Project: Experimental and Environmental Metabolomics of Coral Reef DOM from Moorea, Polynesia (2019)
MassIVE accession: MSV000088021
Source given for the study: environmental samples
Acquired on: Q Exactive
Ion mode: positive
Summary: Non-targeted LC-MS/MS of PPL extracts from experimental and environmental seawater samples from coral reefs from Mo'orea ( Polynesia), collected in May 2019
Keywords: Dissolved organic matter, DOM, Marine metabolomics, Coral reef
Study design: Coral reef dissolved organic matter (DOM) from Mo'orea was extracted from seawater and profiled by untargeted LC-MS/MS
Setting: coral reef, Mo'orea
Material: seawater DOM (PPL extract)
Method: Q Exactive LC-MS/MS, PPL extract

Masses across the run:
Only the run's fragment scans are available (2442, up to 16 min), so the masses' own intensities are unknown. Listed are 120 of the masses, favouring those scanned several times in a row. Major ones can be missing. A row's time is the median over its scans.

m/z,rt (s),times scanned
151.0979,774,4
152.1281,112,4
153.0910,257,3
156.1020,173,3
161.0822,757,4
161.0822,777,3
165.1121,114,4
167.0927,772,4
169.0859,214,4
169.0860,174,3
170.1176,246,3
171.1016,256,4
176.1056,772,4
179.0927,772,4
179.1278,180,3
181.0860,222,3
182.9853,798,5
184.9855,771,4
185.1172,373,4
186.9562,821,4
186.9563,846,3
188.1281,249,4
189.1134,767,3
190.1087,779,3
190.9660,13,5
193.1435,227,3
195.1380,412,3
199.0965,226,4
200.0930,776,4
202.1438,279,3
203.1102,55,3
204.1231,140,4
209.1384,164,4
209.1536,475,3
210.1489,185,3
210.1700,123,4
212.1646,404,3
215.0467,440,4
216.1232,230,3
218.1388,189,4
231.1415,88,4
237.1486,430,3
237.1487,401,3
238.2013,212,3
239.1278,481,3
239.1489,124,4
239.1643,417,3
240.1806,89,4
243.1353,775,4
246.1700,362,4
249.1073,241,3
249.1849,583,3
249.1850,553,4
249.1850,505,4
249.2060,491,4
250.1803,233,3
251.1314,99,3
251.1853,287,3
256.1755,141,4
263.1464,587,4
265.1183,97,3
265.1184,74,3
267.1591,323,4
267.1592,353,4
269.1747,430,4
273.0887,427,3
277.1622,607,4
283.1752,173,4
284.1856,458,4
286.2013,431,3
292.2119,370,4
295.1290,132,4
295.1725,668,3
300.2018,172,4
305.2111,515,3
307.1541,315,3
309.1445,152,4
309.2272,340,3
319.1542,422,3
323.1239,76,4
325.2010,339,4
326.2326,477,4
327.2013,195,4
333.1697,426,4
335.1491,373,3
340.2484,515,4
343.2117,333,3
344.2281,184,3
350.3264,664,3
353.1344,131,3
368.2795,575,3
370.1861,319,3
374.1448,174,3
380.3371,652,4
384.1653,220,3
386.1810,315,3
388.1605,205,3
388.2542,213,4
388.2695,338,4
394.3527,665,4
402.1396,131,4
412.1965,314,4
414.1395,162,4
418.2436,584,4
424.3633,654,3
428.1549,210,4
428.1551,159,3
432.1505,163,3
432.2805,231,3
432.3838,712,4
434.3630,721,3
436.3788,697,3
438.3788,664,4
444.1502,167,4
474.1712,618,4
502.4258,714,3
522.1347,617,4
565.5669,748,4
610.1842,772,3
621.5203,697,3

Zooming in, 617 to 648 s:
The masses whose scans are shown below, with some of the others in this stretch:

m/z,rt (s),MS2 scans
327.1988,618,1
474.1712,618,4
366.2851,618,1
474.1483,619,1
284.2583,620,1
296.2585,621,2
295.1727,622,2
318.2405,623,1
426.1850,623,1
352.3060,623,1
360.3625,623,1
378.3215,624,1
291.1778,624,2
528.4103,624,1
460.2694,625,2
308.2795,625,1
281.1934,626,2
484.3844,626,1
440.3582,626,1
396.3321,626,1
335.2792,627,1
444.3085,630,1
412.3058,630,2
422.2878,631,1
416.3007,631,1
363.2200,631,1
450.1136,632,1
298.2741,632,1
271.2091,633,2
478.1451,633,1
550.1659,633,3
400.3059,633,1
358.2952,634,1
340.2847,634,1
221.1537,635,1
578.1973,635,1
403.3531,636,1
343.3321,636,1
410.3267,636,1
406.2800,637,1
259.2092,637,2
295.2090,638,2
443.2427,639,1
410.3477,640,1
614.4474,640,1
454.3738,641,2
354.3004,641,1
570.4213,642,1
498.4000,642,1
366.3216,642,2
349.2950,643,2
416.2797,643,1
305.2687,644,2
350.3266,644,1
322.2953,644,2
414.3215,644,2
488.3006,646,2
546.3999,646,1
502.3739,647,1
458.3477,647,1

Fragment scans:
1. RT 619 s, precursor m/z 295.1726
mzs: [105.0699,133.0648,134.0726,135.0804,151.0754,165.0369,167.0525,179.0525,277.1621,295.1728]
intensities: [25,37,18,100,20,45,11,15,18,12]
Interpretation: Best ion formula, uncertain: C17H27O2S+. Estimated probability 0.79.
Peak assignments:
105.0699 C8H9+ (loss of C9H18O2S)
133.0648 C9H9O+ (loss of C8H18OS)
134.0726 C9H10O+•
135.0804 C9H11O+ (loss of C8H16OS)
151.0754 C9H11O2+ (loss of C8H16S)
165.0369 C9H9OS+ (loss of C8H18O)
167.0525 C9H11OS+ (loss of C8H16O)
179.0525 C10H11OS+ (loss of C7H16O)
277.1621 C17H25OS+ (loss of H2O)
295.1728 C17H27O2S+ (precursor)

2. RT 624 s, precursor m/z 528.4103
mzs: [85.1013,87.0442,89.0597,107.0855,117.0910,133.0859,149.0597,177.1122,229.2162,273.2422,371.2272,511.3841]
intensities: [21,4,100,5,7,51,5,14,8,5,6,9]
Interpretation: Ion C26H58NO9+, likely [M+NH4]+ of C26H54O9; structure open. Estimated probability 0.99. Class: Organooxygen compounds.
Peak assignments:
85.1013 C6H13+
87.0442 C4H7O2+
89.0597 C4H9O2+
107.0855 C8H11+
117.0910 C6H13O2+
133.0859 C6H13O3+
149.0597 C9H9O2+
177.1122 C8H17O4+
229.2162 C14H29O2+
273.2422 C16H33O3+
371.2272 C16H35O9+ (loss of C10H23N)
511.3841 C26H55O9+ (loss of NH3)
Structure candidates for C26H54O9 [M+NH4]+, most likely first:
CCCCCCCCCCOCCOCCOCCOCCOCCOCCOCCOCCO, p=46%
CC(C)CCCCCCCOCCOCCOCCOCCOCCOCCOCCOCCO, p=5%
other, p=49%

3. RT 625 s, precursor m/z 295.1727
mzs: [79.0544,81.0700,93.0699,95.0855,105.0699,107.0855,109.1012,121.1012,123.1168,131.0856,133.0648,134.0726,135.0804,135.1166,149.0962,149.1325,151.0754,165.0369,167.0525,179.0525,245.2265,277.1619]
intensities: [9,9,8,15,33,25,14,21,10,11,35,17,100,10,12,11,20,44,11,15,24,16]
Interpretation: Ion formula C17H27O2S+; adduct and structure open. Estimated probability 0.91.
Peak assignments:
79.0544 C6H7+
81.0700 C6H9+
93.0699 C7H9+
95.0855 C7H11+
105.0699 C8H9+ (loss of C9H18O2S)
107.0855 C8H11+ (loss of C9H16O2S)
109.1012 C8H13+ (loss of C9H14O2S)
121.1012 C9H13+ (loss of C8H14O2S)
123.1168 C9H15+ (loss of C8H12O2S)
131.0856 C10H11+ (loss of C7H16O2S)
133.0648 C9H9O+ (loss of C8H18OS)
134.0726 C9H10O+•
135.0804 C9H11O+ (loss of C8H16OS)
135.1166 C10H15+ (loss of C7H12O2S)
149.0962 C10H13O+ (loss of C7H14OS)
149.1325 C11H17+ (loss of C6H10O2S)
151.0754 C9H11O2+ (loss of C8H16S)
165.0369 C9H9OS+ (loss of C8H18O)
167.0525 C9H11OS+ (loss of C8H16O)
179.0525 C10H11OS+ (loss of C7H16O)
277.1619 C17H25OS+ (loss of H2O)

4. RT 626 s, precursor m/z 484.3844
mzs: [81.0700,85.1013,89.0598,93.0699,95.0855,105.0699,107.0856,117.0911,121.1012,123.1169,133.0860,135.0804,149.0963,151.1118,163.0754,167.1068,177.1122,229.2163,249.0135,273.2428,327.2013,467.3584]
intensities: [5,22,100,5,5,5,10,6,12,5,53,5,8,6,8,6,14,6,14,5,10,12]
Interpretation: Ion C24H54NO8+, likely [M+NH4]+ of C24H50O8; structure open. Estimated probability 0.96. Class: Organooxygen compounds.
Peak assignments:
81.0700 C6H9+
85.1013 C6H13+
89.0598 C4H9O2+
93.0699 C7H9+
95.0855 C7H11+
105.0699 C8H9+
107.0856 C8H11+
117.0911 C6H13O2+
121.1012 C9H13+
123.1169 C9H15+
133.0860 C6H13O3+
135.0804 C9H11O+
149.0963 C10H13O+
151.1118 C10H15O+
163.0754 C10H11O2+
167.1068 C10H15O2+
177.1122 C8H17O4+
229.2163 C14H29O2+
327.2013 C14H31O8+ (loss of C10H23N)
467.3584 C24H51O8+ (loss of NH3)
Structure candidates for C24H50O8 [M+NH4]+, most likely first:
CCCCCCCCCCOCCOCCOCCOCCOCCOCCOCCO, p=50%
other, p=50%

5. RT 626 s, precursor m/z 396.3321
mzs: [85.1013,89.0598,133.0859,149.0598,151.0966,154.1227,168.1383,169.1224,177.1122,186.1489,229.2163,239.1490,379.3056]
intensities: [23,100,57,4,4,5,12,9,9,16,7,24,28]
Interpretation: Ion C20H46NO6+, likely [M+NH4]+ of C20H42O6; structure open. Estimated probability 0.94. Class: Organooxygen compounds.
Peak assignments:
85.1013 C6H13+
89.0598 C4H9O2+
133.0859 C6H13O3+
151.0966 C6H15O4+
154.1227 C9H16NO+
168.1383 C10H18NO+
169.1224 C10H17O2+
177.1122 C8H17O4+
186.1489 C10H20NO2+
239.1490 C10H23O6+ (loss of C10H23N)
379.3056 C20H43O6+ (loss of NH3)
Structure candidates for C20H42O6 [M+NH4]+, most likely first:
2-[2-[2-[2-(2-decoxyethoxy)ethoxy]ethoxy]ethoxy]ethanol, CCCCCCCCCCOCCOCCOCCOCCOCCO, p=52%
CCCCC(C)CCCCOCCOCCOCCOCCOCCO, p=6%
CCCCCCC(C)CCOCCOCCOCCOCCOCCO, p=5%
CC(C)CCCCCCCOCCOCCOCCOCCOCCO, p=4%
CCCCCC(C)CCCOCCOCCOCCOCCOCCO, p=4%
other, p=29%

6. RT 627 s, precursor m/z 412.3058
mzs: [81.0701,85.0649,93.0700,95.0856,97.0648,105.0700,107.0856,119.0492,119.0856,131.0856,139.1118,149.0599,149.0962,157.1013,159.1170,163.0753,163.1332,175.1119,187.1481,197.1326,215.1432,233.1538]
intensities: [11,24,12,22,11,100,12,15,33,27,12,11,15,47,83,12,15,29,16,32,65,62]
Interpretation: Best ion formula, uncertain: C23H42NO5+. Estimated probability 0.52.
Peak assignments:
81.0701 C6H9+
85.0649 C5H9O+
93.0700 C7H9+
95.0856 C7H11+
97.0648 C6H9O+
105.0700 C8H9+
107.0856 C8H11+
119.0492 C8H7O+
119.0856 C9H11+
131.0856 C10H11+
139.1118 C9H15O+
149.0599 C9H9O2+
149.0962 C10H13O+
157.1013 C12H13+
159.1170 C12H15+
163.0753 C10H11O2+
163.1332 C8H19O3+
175.1119 C12H15O+
187.1481 C14H19+
197.1326 C15H17+
215.1432 C15H19O+

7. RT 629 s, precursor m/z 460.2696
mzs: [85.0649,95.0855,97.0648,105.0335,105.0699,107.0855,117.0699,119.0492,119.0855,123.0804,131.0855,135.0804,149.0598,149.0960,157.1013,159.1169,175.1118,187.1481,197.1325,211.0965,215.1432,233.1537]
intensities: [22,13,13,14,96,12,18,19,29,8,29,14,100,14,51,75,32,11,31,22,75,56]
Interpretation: Ion C26H38NO6+, likely [M+NH4]+ of C26H34O6; structure open. Estimated probability 0.98.
Peak assignments:
85.0649 C5H9O+
95.0855 C7H11+
97.0648 C6H9O+
105.0335 C7H5O+
105.0699 C8H9+
107.0855 C8H11+
117.0699 C9H9+
119.0492 C8H7O+
119.0855 C9H11+
123.0804 C8H11O+
131.0855 C10H11+
135.0804 C9H11O+
149.0598 C9H9O2+
149.0960 C10H13O+
157.1013 C12H13+
159.1169 C12H15+
175.1118 C12H15O+
187.1481 C14H19+
197.1325 C15H17+
211.0965 C11H15O4+
215.1432 C15H19O+
233.1537 C15H21O2+

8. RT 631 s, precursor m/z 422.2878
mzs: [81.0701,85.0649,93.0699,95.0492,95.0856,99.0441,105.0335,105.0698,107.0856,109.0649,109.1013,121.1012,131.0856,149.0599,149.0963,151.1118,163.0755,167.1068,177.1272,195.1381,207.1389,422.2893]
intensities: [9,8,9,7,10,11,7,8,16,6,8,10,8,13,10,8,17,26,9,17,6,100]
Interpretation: Ion formula C22H41NNaO5+; adduct and structure open. This ion alone may not settle the call. Estimated probability 0.96.
Peak assignments:
81.0701 C6H9+
85.0649 C5H9O+
93.0699 C7H9+
95.0492 C6H7O+
95.0856 C7H11+
99.0441 C5H7O2+
105.0335 C7H5O+
105.0698 C8H9+
107.0856 C8H11+
109.0649 C7H9O+
109.1013 C8H13+
121.1012 C9H13+
131.0856 C10H11+
149.0599 C9H9O2+
149.0963 C10H13O+
151.1118 C10H15O+
163.0755 C10H11O2+
167.1068 C10H15O2+
177.1272 C12H17O+
195.1381 C12H19O2+
207.1389 C13H19O2+
422.2893 C22H41NNaO5+ (precursor)

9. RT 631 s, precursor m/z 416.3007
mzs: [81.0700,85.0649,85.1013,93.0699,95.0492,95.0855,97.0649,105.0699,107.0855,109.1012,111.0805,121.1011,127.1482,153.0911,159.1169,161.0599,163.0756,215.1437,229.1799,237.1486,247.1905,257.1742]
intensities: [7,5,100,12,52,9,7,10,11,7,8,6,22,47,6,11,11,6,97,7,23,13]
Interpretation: Ion C22H42NO6+, likely [M+NH4]+ of C22H38O6; structure open. Estimated probability 0.85.
Peak assignments:
81.0700 C6H9+
85.0649 C5H9O+
85.1013 C6H13+
93.0699 C7H9+
95.0492 C6H7O+
95.0855 C7H11+
97.0649 C6H9O+
105.0699 C8H9+
107.0855 C8H11+
109.1012 C8H13+
111.0805 C7H11O+
121.1011 C9H13+
127.1482 C9H19+
153.0911 C9H13O2+
159.1169 C12H15+
161.0599 C10H9O2+
163.0756 C10H11O2+
215.1437 C15H19O+
229.1799 C13H25O3+ (loss of C9H17NO3)
247.1905 C13H27O4+ (loss of C9H15NO2)
257.1742 C14H25O4+ (loss of C8H17NO2)

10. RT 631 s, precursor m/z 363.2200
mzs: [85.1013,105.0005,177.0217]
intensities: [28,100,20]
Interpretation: Ion C18H35O5S+, likely [M+H]+ of C18H34O5S; structure open. Estimated probability 0.98. Class: Carboxylic acids and derivatives.
Peak assignments:
85.1013 C6H13+
105.0005 C3H5O2S+
177.0217 C6H9O4S+ (loss of C12H26O)
Structure candidates for C18H34O5S [M+H]+, most likely first:
CCCCCCCCCCCCOC(=O)CCS(=O)CCC(=O)O (in silico), p=12%
other, p=88%

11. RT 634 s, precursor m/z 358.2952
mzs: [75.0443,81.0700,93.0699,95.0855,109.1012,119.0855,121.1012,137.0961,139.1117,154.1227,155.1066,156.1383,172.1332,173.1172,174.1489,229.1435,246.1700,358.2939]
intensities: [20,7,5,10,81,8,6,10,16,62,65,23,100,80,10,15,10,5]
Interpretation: Ion formula C20H40NO4+; adduct and structure open. Estimated probability 0.93.
Peak assignments:
75.0443 C3H7O2+
81.0700 C6H9+
93.0699 C7H9+
95.0855 C7H11+
109.1012 C8H13+
119.0855 C9H11+
121.1012 C9H13+
137.0961 C9H13O+
139.1117 C9H15O+
154.1227 C9H16NO+
155.1066 C9H15O2+
156.1383 C9H18NO+
172.1332 C9H18NO2+ (loss of C11H22O2)
173.1172 C9H17O3+ (loss of C11H23NO)
174.1489 C9H20NO2+ (loss of C11H20O2)
229.1435 C12H21O4+ (loss of C8H19N)
246.1700 C12H24NO4+ (loss of C8H16)
358.2939 C20H40NO4+ (precursor)

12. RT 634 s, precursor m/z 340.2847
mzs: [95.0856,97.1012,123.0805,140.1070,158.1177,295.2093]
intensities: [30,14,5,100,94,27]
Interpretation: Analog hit: GABA-C12:0 | CCCCCCCCCCCC(=O)NCCCC(=O)O | [M+H]+ | delta +54.0470 | +C4H6. Ion C20H38NO3+, neutral C20H37NO3. Treat the relationship as a lead only.
Peak assignments:
95.0856 C7H11+
97.1012 C7H13+
123.0805 C8H11O+
140.1070 C8H14NO+
158.1177 C8H16NO2+ (loss of C12H22O)

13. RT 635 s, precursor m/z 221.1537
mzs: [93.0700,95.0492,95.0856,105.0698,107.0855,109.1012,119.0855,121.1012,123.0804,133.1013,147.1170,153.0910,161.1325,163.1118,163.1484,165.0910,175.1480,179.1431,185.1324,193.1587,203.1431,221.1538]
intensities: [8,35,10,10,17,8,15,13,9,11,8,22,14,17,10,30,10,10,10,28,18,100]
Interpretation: Ion formula C14H21O2+; adduct and structure open. Estimated probability 1.00.
Peak assignments:
93.0700 C7H9+ (loss of C7H12O2)
95.0492 C6H7O+ (loss of C8H14O)
95.0856 C7H11+ (loss of C7H10O2)
105.0698 C8H9+ (loss of C6H12O2)
107.0855 C8H11+ (loss of C6H10O2)
109.1012 C8H13+ (loss of C6H8O2)
119.0855 C9H11+ (loss of C5H10O2)
121.1012 C9H13+ (loss of C5H8O2)
123.0804 C8H11O+ (loss of C6H10O)
133.1013 C10H13+ (loss of C4H8O2)
147.1170 C11H15+ (loss of C3H6O2)
153.0910 C9H13O2+ (loss of C5H8)
161.1325 C12H17+ (loss of C2H4O2)
163.1118 C11H15O+ (loss of C3H6O)
163.1484 C12H19+ (loss of C2H2O2)
165.0910 C10H13O2+ (loss of C4H8)
175.1480 C13H19+ (loss of CH2O2)
179.1431 C12H19O+ (loss of C2H2O)
185.1324 C14H17+ (loss of 2 H2O)
193.1587 C13H21O+ (loss of CO)
203.1431 C14H19O+ (loss of H2O)
221.1538 C14H21O2+ (precursor)

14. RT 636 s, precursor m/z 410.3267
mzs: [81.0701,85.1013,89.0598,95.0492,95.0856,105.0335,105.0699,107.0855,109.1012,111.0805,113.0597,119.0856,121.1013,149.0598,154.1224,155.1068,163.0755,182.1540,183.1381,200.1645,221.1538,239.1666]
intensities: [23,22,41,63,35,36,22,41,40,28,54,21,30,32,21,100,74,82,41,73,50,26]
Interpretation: Ion formula C24H44NO4+; adduct and structure open. Estimated probability 0.99.
Peak assignments:
81.0701 C6H9+
85.1013 C6H13+
95.0492 C6H7O+
95.0856 C7H11+
105.0335 C7H5O+
105.0699 C8H9+
107.0855 C8H11+
109.1012 C8H13+
111.0805 C7H11O+
113.0597 C6H9O2+
119.0856 C9H11+
121.1013 C9H13+
149.0598 C9H9O2+
154.1224 C9H16NO+
155.1068 C9H15O2+
163.0755 C10H11O2+
182.1540 C11H20NO+
183.1381 C11H19O2+
200.1645 C11H22NO2+
221.1538 C14H21O2+ (loss of C10H23NO2)

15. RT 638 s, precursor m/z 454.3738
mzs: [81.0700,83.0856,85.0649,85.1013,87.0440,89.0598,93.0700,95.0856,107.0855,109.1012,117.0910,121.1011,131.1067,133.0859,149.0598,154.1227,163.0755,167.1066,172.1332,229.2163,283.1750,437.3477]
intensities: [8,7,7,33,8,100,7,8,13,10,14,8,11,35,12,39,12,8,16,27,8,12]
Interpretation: Ion formula C23H52NO7+; adduct and structure open. Estimated probability 1.00.
Peak assignments:
81.0700 C6H9+
83.0856 C6H11+
85.0649 C5H9O+
85.1013 C6H13+
87.0440 C4H7O2+
89.0598 C4H9O2+
93.0700 C7H9+
95.0856 C7H11+
107.0855 C8H11+
109.1012 C8H13+
117.0910 C6H13O2+
121.1011 C9H13+
131.1067 C7H15O2+
133.0859 C6H13O3+
149.0598 C9H9O2+
154.1227 C9H16NO+
163.0755 C10H11O2+
167.1066 C10H15O2+
172.1332 C9H18NO2+
229.2163 C14H29O2+
283.1750 C12H27O7+ (loss of C11H25N)
437.3477 C23H49O7+ (loss of NH3)

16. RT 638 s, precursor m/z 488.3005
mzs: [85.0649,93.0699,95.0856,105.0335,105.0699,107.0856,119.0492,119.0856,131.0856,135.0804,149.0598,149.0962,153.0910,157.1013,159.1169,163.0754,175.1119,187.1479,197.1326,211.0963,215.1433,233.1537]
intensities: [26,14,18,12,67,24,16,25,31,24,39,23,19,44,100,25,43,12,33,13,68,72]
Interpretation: Ion formula C28H42NO6+; adduct and structure open. Estimated probability 0.98.
Peak assignments:
85.0649 C5H9O+
93.0699 C7H9+
95.0856 C7H11+
105.0335 C7H5O+
105.0699 C8H9+
107.0856 C8H11+
119.0492 C8H7O+
119.0856 C9H11+
131.0856 C10H11+
135.0804 C9H11O+
149.0598 C9H9O2+
149.0962 C10H13O+
153.0910 C9H13O2+
157.1013 C12H13+
159.1169 C12H15+
163.0754 C10H11O2+
175.1119 C12H15O+
187.1479 C14H19+
197.1326 C15H17+
211.0963 C11H15O4+
215.1433 C15H19O+
233.1537 C15H21O2+

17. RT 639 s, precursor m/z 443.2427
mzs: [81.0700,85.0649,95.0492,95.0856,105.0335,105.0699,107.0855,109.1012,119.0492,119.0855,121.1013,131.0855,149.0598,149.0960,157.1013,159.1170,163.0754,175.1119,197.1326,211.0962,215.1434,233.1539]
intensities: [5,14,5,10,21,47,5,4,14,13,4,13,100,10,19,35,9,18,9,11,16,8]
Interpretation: Best ion formula, uncertain: C26H35O6+. Estimated probability 0.86.
Peak assignments:
81.0700 C6H9+
85.0649 C5H9O+
95.0492 C6H7O+
95.0856 C7H11+
105.0335 C7H5O+
105.0699 C8H9+
107.0855 C8H11+
109.1012 C8H13+
119.0492 C8H7O+
119.0855 C9H11+
121.1013 C9H13+
131.0855 C10H11+
149.0598 C9H9O2+
149.0960 C10H13O+
157.1013 C12H13+
159.1170 C12H15+
163.0754 C10H11O2+
175.1119 C12H15O+
197.1326 C15H17+
211.0962 C11H15O4+
215.1434 C15H19O+
233.1539 C15H21O2+

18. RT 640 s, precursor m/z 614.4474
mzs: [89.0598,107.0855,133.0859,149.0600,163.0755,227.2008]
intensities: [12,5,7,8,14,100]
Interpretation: Tentatively CCCCCCCCCCCC(=O)OCCOCCOCCOCCOCCOCCOCCOCCOCCO or a related isomer (C30H60O11, [M+NH4]+). Estimated probability 0.51. Class: Fatty Acyls.
Peak assignments:
89.0598 C4H9O2+
107.0855 C8H11+
133.0859 C6H13O3+
149.0600 C9H9O2+
163.0755 C10H11O2+
227.2008 C14H27O2+
Structure candidates for C30H60O11 [M+NH4]+, most likely first:
CCCCCCCCCCCC(=O)OCCOCCOCCOCCOCCOCCOCCOCCOCCO, p=29%
other, p=71%

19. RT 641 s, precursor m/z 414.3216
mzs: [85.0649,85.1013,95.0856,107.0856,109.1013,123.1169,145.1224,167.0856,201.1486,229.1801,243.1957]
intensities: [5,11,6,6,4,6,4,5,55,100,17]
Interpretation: Ion formula C23H44NO5+; adduct and structure open. Estimated probability 0.95.
Peak assignments:
85.0649 C5H9O+
85.1013 C6H13+
95.0856 C7H11+
107.0856 C8H11+
109.1013 C8H13+
123.1169 C9H15+
145.1224 C8H17O2+
167.0856 C13H11+
201.1486 C11H21O3+
229.1801 C13H25O3+ (loss of C10H19NO2)
243.1957 C14H27O3+ (loss of C9H17NO2)

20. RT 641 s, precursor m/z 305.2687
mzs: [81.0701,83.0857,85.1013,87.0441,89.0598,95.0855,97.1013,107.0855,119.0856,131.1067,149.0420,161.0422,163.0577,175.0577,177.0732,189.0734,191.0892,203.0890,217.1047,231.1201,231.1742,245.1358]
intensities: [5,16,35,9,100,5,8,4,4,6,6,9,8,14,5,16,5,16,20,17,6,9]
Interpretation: Ion C17H37O4+, likely [M+H]+ of C17H36O4; structure open. Estimated probability 0.97. Class: Organooxygen compounds.
Peak assignments:
81.0701 C6H9+
83.0857 C6H11+
85.1013 C6H13+
87.0441 C4H7O2+
95.0855 C7H11+
97.1013 C7H13+
107.0855 C8H11+
119.0856 C9H11+
131.1067 C7H15O2+ (loss of C10H22O2)

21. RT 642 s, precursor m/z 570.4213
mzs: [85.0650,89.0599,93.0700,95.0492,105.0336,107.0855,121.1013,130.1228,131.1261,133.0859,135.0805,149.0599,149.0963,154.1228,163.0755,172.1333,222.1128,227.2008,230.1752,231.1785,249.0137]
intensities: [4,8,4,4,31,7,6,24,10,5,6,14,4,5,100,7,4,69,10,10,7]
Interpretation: Ion formula C28H60NO10+; adduct and structure open. Estimated probability 1.00.
Peak assignments:
85.0650 C5H9O+
89.0599 C4H9O2+
93.0700 C7H9+
95.0492 C6H7O+
105.0336 C7H5O+
107.0855 C8H11+
121.1013 C9H13+
133.0859 C6H13O3+
135.0805 C9H11O+
149.0599 C9H9O2+
149.0963 C10H13O+
154.1228 C9H16NO+
163.0755 C10H11O2+
172.1333 C9H18NO2+
222.1128 C12H16NO3+
227.2008 C14H27O2+
230.1752 C12H24NO3+

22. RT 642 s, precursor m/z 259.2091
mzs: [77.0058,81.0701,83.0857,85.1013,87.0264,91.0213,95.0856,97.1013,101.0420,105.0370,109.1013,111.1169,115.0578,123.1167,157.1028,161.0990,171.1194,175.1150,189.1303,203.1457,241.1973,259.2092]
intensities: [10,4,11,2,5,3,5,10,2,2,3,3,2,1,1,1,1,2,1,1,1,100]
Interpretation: Ion C15H31OS+, likely [M+H]+ of C15H30OS; structure open. Estimated probability 0.91.
Peak assignments:
77.0058 C2H5OS+ (loss of C13H26)
81.0701 C6H9+
83.0857 C6H11+ (loss of C9H20OS)
85.1013 C6H13+ (loss of C9H18OS)
87.0264 C4H7S+ (loss of C11H24O)
91.0213 C3H7OS+ (loss of C12H24)
95.0856 C7H11+
97.1013 C7H13+ (loss of C8H18OS)
101.0420 C5H9S+ (loss of C10H22O)
105.0370 C4H9OS+ (loss of C11H22)
109.1013 C8H13+
111.1169 C8H15+ (loss of C7H16OS)
115.0578 C6H11S+ (loss of C9H20O)
123.1167 C9H15+
161.0990 C8H17OS+ (loss of C7H14)
171.1194 C10H19S+ (loss of C5H12O)
175.1150 C9H19OS+ (loss of C6H12)
189.1303 C10H21OS+ (loss of C5H10)
203.1457 C11H23OS+ (loss of C4H8)
259.2092 C15H31OS+ (precursor)

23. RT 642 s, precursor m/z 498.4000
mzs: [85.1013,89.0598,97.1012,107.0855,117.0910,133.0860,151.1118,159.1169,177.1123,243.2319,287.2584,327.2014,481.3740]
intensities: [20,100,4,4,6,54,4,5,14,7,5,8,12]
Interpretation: Ion C25H56NO8+, likely [M+NH4]+ of C25H52O8; structure open. Estimated probability 0.96. Class: Organooxygen compounds.
Peak assignments:
85.1013 C6H13+
89.0598 C4H9O2+
97.1012 C7H13+
107.0855 C8H11+
117.0910 C6H13O2+
133.0860 C6H13O3+
151.1118 C10H15O+
159.1169 C12H15+
177.1123 C8H17O4+
243.2319 C15H31O2+
327.2014 C14H31O8+ (loss of C11H25N)
481.3740 C25H53O8+ (loss of NH3)
Structure candidates for C25H52O8 [M+NH4]+, most likely first:
CCCCCCCCCCCOCCOCCOCCOCCOCCOCCOCCO, p=53%
other, p=47%

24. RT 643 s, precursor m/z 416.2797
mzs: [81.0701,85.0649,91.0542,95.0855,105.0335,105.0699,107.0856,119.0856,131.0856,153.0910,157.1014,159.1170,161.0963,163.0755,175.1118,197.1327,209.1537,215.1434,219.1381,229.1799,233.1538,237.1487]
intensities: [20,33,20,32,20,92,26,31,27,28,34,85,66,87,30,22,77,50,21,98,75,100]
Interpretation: Ion C25H38NO4+, likely [M+NH4]+ of C25H34O4; structure open. Estimated probability 0.85.
Peak assignments:
81.0701 C6H9+
85.0649 C5H9O+
91.0542 C7H7+
95.0855 C7H11+
105.0335 C7H5O+
105.0699 C8H9+
107.0856 C8H11+
119.0856 C9H11+
131.0856 C10H11+
153.0910 C9H13O2+
157.1014 C12H13+
159.1170 C12H15+
161.0963 C11H13O+
163.0755 C10H11O2+
175.1118 C12H15O+
197.1327 C15H17+
209.1537 C13H21O2+
215.1434 C15H19O+
219.1381 C14H19O2+ (loss of C11H19NO2)
229.1799 C13H25O3+ (loss of C12H13NO)
233.1538 C15H21O2+ (loss of C10H17NO2)
237.1487 C14H21O3+ (loss of C11H17NO)

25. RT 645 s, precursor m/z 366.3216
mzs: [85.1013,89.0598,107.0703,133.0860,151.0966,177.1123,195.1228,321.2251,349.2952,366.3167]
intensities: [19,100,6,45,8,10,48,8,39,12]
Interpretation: Ion C19H44NO5+, likely [M+NH4]+ of C19H40O5; structure open. Estimated probability 0.98.
Peak assignments:
85.1013 C6H13+
107.0703 C4H11O3+
151.0966 C6H15O4+
195.1228 C8H19O5+ (loss of C11H25N)
349.2952 C19H41O5+ (loss of NH3)
Structure candidates for C19H40O5 [M+NH4]+, most likely first:
2-[2-[2-(2-undecoxyethoxy)ethoxy]ethoxy]ethanol, CCCCCCCCCCCOCCOCCOCCOCCO, p=49%
other, p=51%

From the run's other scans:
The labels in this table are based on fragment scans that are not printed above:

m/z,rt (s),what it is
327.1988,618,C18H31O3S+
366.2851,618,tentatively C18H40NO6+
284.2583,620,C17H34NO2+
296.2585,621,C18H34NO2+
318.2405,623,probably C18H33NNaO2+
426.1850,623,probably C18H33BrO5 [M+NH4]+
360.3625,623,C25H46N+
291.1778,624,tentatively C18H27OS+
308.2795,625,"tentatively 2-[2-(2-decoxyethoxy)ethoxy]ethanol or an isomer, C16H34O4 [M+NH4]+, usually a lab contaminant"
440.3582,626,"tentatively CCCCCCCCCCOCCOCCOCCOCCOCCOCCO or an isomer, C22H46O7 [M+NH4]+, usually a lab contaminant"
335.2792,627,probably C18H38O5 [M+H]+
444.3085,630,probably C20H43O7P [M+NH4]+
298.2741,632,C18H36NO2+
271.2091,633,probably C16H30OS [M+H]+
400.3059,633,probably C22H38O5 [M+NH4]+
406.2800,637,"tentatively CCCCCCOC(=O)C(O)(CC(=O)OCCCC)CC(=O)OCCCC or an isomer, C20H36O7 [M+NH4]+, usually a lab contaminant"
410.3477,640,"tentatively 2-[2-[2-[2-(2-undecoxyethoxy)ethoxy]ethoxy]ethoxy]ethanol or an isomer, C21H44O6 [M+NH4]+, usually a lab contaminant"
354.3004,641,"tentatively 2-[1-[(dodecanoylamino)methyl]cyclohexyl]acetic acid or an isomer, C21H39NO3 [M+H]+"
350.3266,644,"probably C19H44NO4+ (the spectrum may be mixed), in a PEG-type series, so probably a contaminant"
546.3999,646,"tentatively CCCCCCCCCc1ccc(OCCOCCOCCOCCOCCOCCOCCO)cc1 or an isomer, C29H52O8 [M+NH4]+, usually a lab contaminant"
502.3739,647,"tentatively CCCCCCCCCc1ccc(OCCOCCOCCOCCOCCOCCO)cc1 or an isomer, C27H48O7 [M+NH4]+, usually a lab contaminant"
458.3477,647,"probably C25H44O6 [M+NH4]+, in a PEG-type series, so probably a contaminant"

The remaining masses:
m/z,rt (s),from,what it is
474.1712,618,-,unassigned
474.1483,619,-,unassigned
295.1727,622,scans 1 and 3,tentatively C17H27O2S+
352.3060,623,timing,probably [M+NH4]+ of the molecule that gives 335.2792 (C18H38O5)
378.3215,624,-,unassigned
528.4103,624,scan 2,"probably C26H54O9 [M+NH4]+, in a PEG-type series, so probably a contaminant"
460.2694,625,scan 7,probably C26H34O6 [M+NH4]+
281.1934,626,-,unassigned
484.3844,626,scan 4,"probably C24H50O8 [M+NH4]+, in a PEG-type series, so probably a contaminant"
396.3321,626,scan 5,"probably C20H42O6 [M+NH4]+, in a PEG-type series, so probably a contaminant"
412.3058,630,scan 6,tentatively C23H42NO5+
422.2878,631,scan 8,probably C22H41NNaO5+
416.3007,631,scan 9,probably C22H38O6 [M+NH4]+
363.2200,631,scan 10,probably C18H34O5S [M+H]+
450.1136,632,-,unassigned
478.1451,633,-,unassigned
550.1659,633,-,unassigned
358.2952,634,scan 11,C20H40NO4+
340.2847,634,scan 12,probably C20H37NO3 [M+H]+
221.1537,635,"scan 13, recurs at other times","C14H21O2+ (perhaps background, or a peak's tail)"
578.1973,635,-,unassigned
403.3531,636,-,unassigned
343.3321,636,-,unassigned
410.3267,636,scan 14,C24H44NO4+
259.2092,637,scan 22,probably C15H30OS [M+H]+
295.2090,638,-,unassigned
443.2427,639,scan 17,tentatively C26H35O6+
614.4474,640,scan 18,"tentatively CCCCCCCCCCCC(=O)OCCOCCOCCOCCOCCOCCOCCOCCOCCO or an isomer, C30H60O11 [M+NH4]+, usually a lab contaminant"
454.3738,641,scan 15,"C23H52NO7+, in a PEG-type series, so probably a contaminant"
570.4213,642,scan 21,C28H60NO10+
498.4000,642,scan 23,"probably C25H52O8 [M+NH4]+, in a PEG-type series, so probably a contaminant"
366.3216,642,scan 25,"probably C19H40O5 [M+NH4]+, in a PEG-type series, so probably a contaminant"
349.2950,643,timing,"probably [M+H]+ of the molecule that gives 366.3216 (C19H40O5), in a PEG-type series, so probably a contaminant"
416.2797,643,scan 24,probably C25H34O4 [M+NH4]+
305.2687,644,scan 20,probably C17H36O4 [M+H]+
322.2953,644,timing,probably [M+NH4]+ of the molecule that gives 305.2687 (C17H36O4)
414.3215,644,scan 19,"C23H44NO5+, in a PEG-type series, so probably a contaminant"
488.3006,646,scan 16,C28H42NO6+

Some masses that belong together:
- At 627 s, 2 masses probably come from one molecule, C18H38O5: 335.2792 [M+H]+ and 352.3060 [M+NH4]+.
- At 642 s, 2 masses probably come from one molecule, C19H40O5, in a PEG-type series, so probably a contaminant: 366.3216 [M+NH4]+ and 349.2950 [M+H]+.
- At 644 s, 2 masses probably come from one molecule, C17H36O4: 305.2687 [M+H]+ and 322.2953 [M+NH4]+.